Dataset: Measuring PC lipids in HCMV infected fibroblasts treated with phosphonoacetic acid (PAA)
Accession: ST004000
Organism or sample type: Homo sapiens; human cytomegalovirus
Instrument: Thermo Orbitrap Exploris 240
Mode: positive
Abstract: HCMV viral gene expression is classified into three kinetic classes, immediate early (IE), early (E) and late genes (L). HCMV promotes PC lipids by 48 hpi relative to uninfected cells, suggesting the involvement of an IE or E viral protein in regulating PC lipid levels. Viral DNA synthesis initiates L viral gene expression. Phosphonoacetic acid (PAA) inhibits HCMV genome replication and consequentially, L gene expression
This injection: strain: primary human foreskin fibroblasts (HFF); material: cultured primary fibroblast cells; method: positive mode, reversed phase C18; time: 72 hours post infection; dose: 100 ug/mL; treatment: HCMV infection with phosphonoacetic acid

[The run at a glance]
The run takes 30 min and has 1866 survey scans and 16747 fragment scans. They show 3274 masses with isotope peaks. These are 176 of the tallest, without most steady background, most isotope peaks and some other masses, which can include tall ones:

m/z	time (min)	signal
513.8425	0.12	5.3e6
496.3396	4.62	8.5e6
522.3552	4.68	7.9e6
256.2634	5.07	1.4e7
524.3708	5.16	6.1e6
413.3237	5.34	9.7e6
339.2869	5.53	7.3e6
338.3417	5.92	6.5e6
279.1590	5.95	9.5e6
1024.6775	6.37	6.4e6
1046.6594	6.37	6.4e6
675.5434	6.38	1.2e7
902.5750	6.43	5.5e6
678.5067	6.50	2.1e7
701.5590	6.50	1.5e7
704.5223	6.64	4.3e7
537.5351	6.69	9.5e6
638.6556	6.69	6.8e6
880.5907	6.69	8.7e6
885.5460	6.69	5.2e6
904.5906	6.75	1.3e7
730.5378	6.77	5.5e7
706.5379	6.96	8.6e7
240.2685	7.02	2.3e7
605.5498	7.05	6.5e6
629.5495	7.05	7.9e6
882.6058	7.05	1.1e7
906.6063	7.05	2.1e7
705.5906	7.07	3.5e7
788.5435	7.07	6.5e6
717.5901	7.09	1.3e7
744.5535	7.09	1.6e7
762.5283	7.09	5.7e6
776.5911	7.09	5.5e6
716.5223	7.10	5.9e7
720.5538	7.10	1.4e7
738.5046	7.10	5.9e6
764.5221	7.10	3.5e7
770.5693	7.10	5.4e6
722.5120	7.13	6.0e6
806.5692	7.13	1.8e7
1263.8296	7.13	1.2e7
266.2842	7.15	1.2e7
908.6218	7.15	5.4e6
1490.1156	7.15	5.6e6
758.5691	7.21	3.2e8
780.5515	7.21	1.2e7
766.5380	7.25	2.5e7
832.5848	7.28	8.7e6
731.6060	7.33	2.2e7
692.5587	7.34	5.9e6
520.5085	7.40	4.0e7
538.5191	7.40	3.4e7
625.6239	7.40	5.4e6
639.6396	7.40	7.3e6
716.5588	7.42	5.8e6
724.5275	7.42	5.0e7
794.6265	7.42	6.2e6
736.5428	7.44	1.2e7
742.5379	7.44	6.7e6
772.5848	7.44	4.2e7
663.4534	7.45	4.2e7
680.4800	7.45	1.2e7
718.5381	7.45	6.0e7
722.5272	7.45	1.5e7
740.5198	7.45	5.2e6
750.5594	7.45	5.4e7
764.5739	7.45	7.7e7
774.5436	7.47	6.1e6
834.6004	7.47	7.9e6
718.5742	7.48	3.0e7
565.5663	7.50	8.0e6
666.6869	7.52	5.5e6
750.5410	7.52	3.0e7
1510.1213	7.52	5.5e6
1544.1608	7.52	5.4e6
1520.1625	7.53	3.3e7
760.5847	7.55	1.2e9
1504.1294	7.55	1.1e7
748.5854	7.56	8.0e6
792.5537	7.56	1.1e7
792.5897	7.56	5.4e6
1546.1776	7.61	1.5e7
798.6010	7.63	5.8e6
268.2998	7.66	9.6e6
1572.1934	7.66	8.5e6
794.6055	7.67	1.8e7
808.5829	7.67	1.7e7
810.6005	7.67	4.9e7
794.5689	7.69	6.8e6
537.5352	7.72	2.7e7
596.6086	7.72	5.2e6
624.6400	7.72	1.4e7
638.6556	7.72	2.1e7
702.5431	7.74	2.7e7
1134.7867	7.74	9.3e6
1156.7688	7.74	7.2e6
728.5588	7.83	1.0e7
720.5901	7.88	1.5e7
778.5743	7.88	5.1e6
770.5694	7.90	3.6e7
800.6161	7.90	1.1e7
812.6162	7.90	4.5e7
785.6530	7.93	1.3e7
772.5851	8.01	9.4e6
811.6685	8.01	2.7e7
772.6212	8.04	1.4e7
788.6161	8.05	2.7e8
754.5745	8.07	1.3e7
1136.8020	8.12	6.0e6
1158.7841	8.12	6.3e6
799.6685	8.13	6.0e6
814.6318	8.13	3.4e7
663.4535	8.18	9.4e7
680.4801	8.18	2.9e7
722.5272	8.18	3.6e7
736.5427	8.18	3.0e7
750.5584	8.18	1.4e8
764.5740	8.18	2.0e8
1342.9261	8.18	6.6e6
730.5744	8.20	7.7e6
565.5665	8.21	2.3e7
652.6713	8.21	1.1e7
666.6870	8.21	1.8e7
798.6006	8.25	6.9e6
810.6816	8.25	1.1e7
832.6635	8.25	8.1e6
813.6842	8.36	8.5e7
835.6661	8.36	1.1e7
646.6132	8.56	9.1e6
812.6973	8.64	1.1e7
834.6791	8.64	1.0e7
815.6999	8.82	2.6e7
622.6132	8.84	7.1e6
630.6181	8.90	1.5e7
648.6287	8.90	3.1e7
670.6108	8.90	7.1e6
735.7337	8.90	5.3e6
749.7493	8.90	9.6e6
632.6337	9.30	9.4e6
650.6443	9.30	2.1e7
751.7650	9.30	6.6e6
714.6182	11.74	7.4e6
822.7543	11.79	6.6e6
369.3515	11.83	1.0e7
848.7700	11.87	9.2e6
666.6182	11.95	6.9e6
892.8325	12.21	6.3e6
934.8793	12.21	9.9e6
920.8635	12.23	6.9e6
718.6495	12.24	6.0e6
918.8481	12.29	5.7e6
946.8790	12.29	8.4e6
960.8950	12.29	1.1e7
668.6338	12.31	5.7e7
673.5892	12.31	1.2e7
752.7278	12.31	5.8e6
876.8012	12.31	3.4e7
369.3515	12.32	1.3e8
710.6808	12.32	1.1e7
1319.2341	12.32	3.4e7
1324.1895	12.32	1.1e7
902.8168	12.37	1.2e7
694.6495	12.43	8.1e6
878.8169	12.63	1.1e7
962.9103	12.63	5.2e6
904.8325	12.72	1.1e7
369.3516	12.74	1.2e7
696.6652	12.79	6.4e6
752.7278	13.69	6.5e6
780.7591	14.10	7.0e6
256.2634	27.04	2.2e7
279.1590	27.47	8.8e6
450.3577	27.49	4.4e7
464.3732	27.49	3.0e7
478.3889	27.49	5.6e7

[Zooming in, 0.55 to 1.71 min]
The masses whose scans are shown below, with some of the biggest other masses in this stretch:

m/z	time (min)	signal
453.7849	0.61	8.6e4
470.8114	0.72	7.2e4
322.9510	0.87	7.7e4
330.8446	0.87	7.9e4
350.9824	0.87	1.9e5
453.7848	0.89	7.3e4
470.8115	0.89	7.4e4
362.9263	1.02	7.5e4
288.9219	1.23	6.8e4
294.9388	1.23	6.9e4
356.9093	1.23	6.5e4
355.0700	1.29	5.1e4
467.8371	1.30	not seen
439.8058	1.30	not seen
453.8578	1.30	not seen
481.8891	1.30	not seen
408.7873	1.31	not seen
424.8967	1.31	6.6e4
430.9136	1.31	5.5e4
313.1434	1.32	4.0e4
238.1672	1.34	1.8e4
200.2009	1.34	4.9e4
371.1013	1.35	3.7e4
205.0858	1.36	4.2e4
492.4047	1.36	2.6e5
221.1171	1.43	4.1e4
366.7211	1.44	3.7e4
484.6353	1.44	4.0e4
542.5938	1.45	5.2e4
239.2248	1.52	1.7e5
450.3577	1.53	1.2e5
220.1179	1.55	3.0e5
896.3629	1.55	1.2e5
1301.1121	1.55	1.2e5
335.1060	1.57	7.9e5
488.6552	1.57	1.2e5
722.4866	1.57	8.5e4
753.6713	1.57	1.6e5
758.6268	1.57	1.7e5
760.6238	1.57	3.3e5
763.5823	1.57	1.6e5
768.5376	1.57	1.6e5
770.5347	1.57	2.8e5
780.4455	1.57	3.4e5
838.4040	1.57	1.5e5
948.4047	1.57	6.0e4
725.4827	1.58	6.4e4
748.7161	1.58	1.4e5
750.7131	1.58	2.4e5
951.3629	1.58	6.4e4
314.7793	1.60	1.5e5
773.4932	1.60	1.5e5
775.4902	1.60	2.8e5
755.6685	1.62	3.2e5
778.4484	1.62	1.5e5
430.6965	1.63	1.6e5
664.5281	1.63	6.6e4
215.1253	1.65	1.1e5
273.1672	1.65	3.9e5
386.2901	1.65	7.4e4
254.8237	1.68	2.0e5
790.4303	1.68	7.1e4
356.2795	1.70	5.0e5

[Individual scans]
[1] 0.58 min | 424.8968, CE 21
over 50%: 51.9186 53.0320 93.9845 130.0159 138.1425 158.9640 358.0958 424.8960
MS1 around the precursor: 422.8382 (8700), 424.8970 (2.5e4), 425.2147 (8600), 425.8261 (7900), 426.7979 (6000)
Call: Reads as inorganic or metal-containing ion. A better scan would help confirm this. (p = 0.78)

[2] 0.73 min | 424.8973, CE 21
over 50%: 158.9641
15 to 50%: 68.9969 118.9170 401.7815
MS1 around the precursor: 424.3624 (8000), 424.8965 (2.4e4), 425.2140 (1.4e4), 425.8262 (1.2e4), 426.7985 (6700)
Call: Reads as inorganic or metal-containing ion. (p = 0.65)

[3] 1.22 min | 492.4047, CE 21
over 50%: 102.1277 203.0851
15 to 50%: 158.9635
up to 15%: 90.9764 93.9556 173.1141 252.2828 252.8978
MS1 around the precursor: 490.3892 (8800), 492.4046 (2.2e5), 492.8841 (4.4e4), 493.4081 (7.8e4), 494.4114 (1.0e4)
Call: Tentative composition C30H54NO4+. A better scan would help confirm this.

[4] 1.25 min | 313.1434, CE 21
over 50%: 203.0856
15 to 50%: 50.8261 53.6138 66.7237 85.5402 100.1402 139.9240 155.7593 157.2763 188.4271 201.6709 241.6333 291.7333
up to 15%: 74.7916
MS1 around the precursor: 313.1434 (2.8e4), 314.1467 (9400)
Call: Tentative composition C19H21O4+. Much of the strong signal is not assigned to this ion.

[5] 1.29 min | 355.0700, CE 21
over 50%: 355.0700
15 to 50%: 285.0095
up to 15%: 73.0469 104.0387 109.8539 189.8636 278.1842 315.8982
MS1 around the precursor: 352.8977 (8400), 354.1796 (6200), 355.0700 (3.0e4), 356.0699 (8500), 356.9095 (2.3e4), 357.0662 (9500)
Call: Reads as siloxane background ion. A better scan would help confirm this. (p = 0.93)

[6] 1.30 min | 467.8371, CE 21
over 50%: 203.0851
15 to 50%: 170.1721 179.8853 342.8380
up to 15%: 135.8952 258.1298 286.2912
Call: Reads as inorganic or metal-containing ion. A better scan would help confirm this. (p = 0.78)

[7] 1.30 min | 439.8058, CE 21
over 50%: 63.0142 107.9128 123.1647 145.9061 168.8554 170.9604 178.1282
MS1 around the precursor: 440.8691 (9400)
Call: Reads as inorganic or metal-containing ion. A better scan would help confirm this. (p = 0.78)

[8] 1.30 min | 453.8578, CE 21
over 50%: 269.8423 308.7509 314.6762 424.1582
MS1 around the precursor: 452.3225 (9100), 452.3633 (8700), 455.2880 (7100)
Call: Reads as inorganic or metal-containing ion. (p = 0.65)

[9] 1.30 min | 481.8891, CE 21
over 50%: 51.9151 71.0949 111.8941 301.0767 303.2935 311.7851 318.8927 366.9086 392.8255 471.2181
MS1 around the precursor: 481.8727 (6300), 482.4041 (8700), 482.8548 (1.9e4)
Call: Reads as inorganic or metal-containing ion. A better scan would help confirm this. (p = 0.78)

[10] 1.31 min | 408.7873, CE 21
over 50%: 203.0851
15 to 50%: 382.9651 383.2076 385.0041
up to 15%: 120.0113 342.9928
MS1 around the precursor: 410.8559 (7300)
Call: Reads as inorganic or metal-containing ion. A better scan would help confirm this. (p = 0.78)

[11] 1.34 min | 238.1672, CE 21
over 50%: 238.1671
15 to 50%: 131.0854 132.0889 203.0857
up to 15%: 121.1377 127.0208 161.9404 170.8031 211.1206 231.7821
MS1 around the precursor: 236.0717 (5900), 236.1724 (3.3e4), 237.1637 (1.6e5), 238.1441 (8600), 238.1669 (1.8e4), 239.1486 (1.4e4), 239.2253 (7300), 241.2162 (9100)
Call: Ion formula C18H21+; adduct and structure open. What was isolated is the M+1 isotope of that ion.

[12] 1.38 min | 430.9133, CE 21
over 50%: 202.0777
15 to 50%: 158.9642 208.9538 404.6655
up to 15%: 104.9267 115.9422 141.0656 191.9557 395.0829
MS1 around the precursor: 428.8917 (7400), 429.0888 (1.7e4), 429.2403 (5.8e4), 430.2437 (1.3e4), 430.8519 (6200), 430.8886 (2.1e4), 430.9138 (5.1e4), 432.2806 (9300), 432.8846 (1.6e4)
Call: Reads as salt cluster ion. (p = 0.65)

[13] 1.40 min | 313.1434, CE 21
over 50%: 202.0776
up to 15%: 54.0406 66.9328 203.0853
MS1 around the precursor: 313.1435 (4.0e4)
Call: Ion formula C19H21O4+; adduct and structure open. (p = 0.91).
Peak assignments: m/z 202.0776 C16H10+•; m/z 203.0853 C16H11+

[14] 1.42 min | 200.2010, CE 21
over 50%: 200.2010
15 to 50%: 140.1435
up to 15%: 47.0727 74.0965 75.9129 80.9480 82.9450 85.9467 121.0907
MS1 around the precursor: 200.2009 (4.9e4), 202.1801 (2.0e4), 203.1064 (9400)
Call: Likely formula C12H25NO ([M+H]+, ion C12H26NO+). A better scan would help confirm this. (p = 0.75).
Peak assignments: m/z 74.0965 C4H12N+ (loss of C8H14O); m/z 140.1435 C9H18N+ (loss of C3H8O); m/z 200.2010 C12H26NO+ (precursor)

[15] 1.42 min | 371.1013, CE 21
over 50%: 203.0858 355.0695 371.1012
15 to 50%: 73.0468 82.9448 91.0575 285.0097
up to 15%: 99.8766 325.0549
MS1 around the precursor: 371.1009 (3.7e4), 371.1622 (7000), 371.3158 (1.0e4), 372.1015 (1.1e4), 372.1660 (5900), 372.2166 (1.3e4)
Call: Reads as siloxane background ion. (p = 0.95)

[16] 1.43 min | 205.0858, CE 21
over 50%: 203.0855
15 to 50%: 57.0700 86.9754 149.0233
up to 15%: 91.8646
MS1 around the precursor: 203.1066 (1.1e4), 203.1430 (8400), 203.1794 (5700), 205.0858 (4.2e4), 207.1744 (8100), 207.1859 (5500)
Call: Tentative composition C12H13O3+.

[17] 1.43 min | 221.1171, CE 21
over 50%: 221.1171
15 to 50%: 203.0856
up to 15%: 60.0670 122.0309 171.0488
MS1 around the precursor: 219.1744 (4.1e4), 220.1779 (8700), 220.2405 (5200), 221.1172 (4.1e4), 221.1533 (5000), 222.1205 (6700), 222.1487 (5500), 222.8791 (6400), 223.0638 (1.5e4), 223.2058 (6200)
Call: Tentative composition C13H17O3+. A better scan would help confirm this.

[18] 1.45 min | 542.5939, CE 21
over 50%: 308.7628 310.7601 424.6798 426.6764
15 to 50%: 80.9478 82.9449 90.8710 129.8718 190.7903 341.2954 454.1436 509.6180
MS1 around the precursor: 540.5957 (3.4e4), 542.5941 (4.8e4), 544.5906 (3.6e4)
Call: Reads as inorganic or metal-containing ion. (p = 0.65)

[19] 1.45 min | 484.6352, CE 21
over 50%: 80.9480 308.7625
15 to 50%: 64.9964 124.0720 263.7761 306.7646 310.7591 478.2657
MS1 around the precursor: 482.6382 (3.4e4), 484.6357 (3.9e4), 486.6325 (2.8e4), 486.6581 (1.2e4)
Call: Reads as inorganic or metal-containing ion. (p = 0.65)

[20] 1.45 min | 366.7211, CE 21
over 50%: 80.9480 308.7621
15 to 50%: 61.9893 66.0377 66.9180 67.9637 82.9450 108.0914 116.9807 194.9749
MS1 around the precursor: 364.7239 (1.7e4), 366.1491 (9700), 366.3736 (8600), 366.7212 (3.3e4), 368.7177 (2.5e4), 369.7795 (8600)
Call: Reads as inorganic or metal-containing ion. (p = 0.65)

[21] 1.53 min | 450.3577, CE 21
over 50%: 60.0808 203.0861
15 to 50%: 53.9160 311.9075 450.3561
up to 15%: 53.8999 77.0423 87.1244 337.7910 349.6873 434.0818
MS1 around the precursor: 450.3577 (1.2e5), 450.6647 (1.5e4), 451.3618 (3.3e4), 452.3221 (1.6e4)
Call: Tentative composition C27H48NO4+.

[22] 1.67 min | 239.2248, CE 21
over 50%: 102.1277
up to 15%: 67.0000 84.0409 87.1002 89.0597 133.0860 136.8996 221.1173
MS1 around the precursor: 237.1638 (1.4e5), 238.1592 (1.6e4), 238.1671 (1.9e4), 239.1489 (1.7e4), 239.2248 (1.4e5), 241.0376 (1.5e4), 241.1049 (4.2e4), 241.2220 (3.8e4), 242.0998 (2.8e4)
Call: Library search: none. No confident formula.

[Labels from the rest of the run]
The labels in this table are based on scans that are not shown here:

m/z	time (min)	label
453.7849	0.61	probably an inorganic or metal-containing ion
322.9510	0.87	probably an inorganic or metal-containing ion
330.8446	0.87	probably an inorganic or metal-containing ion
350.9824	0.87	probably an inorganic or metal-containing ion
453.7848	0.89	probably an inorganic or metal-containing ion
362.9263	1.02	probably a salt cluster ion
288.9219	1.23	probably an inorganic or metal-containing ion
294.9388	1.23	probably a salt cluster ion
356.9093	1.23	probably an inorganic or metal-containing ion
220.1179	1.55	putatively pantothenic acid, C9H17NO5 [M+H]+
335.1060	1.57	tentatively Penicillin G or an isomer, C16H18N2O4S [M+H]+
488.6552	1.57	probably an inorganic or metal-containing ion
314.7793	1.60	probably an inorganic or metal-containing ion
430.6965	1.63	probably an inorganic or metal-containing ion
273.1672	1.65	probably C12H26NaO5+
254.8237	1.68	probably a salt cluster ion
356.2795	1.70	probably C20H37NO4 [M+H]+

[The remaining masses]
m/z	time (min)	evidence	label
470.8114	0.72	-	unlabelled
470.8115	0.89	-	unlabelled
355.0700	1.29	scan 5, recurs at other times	probably a siloxane background ion (perhaps background, or a peak's tail)
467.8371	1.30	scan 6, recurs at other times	probably an inorganic or metal-containing ion (not in the survey scan, so doubtful) (perhaps background, or a peak's tail)
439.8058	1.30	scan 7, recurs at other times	probably an inorganic or metal-containing ion (not in the survey scan, so doubtful) (perhaps background, or a peak's tail)
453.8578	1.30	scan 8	probably an inorganic or metal-containing ion (not in the survey scan, so doubtful)
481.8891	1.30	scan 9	probably an inorganic or metal-containing ion (not in the survey scan, so doubtful)
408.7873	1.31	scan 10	probably an inorganic or metal-containing ion (not in the survey scan, so doubtful)
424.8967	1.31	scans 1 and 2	probably an inorganic or metal-containing ion
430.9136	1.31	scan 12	probably a salt cluster ion
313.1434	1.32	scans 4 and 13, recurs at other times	tentatively C19H21O4+ (the spectrum may be mixed) (perhaps background, or a peak's tail)
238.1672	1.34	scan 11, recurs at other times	perhaps an isotope peak of C18H21+ (perhaps background, or a peak's tail)
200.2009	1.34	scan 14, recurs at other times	probably C12H25NO [M+H]+ (perhaps background, or a peak's tail)
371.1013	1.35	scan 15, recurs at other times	probably a siloxane background ion (perhaps background, or a peak's tail)
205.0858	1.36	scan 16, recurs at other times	tentatively C12H13O3+ (perhaps background, or a peak's tail)
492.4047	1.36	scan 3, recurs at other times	tentatively C30H54NO4+ (perhaps background, or a peak's tail)
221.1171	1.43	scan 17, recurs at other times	tentatively C13H17O3+ (perhaps background, or a peak's tail)
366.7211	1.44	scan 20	probably an inorganic or metal-containing ion
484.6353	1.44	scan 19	probably an inorganic or metal-containing ion
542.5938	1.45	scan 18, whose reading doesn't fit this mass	unlabelled
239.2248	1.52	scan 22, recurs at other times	unlabelled (perhaps background, or a peak's tail)
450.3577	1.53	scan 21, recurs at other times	tentatively C27H48NO4+ (perhaps background, or a peak's tail)
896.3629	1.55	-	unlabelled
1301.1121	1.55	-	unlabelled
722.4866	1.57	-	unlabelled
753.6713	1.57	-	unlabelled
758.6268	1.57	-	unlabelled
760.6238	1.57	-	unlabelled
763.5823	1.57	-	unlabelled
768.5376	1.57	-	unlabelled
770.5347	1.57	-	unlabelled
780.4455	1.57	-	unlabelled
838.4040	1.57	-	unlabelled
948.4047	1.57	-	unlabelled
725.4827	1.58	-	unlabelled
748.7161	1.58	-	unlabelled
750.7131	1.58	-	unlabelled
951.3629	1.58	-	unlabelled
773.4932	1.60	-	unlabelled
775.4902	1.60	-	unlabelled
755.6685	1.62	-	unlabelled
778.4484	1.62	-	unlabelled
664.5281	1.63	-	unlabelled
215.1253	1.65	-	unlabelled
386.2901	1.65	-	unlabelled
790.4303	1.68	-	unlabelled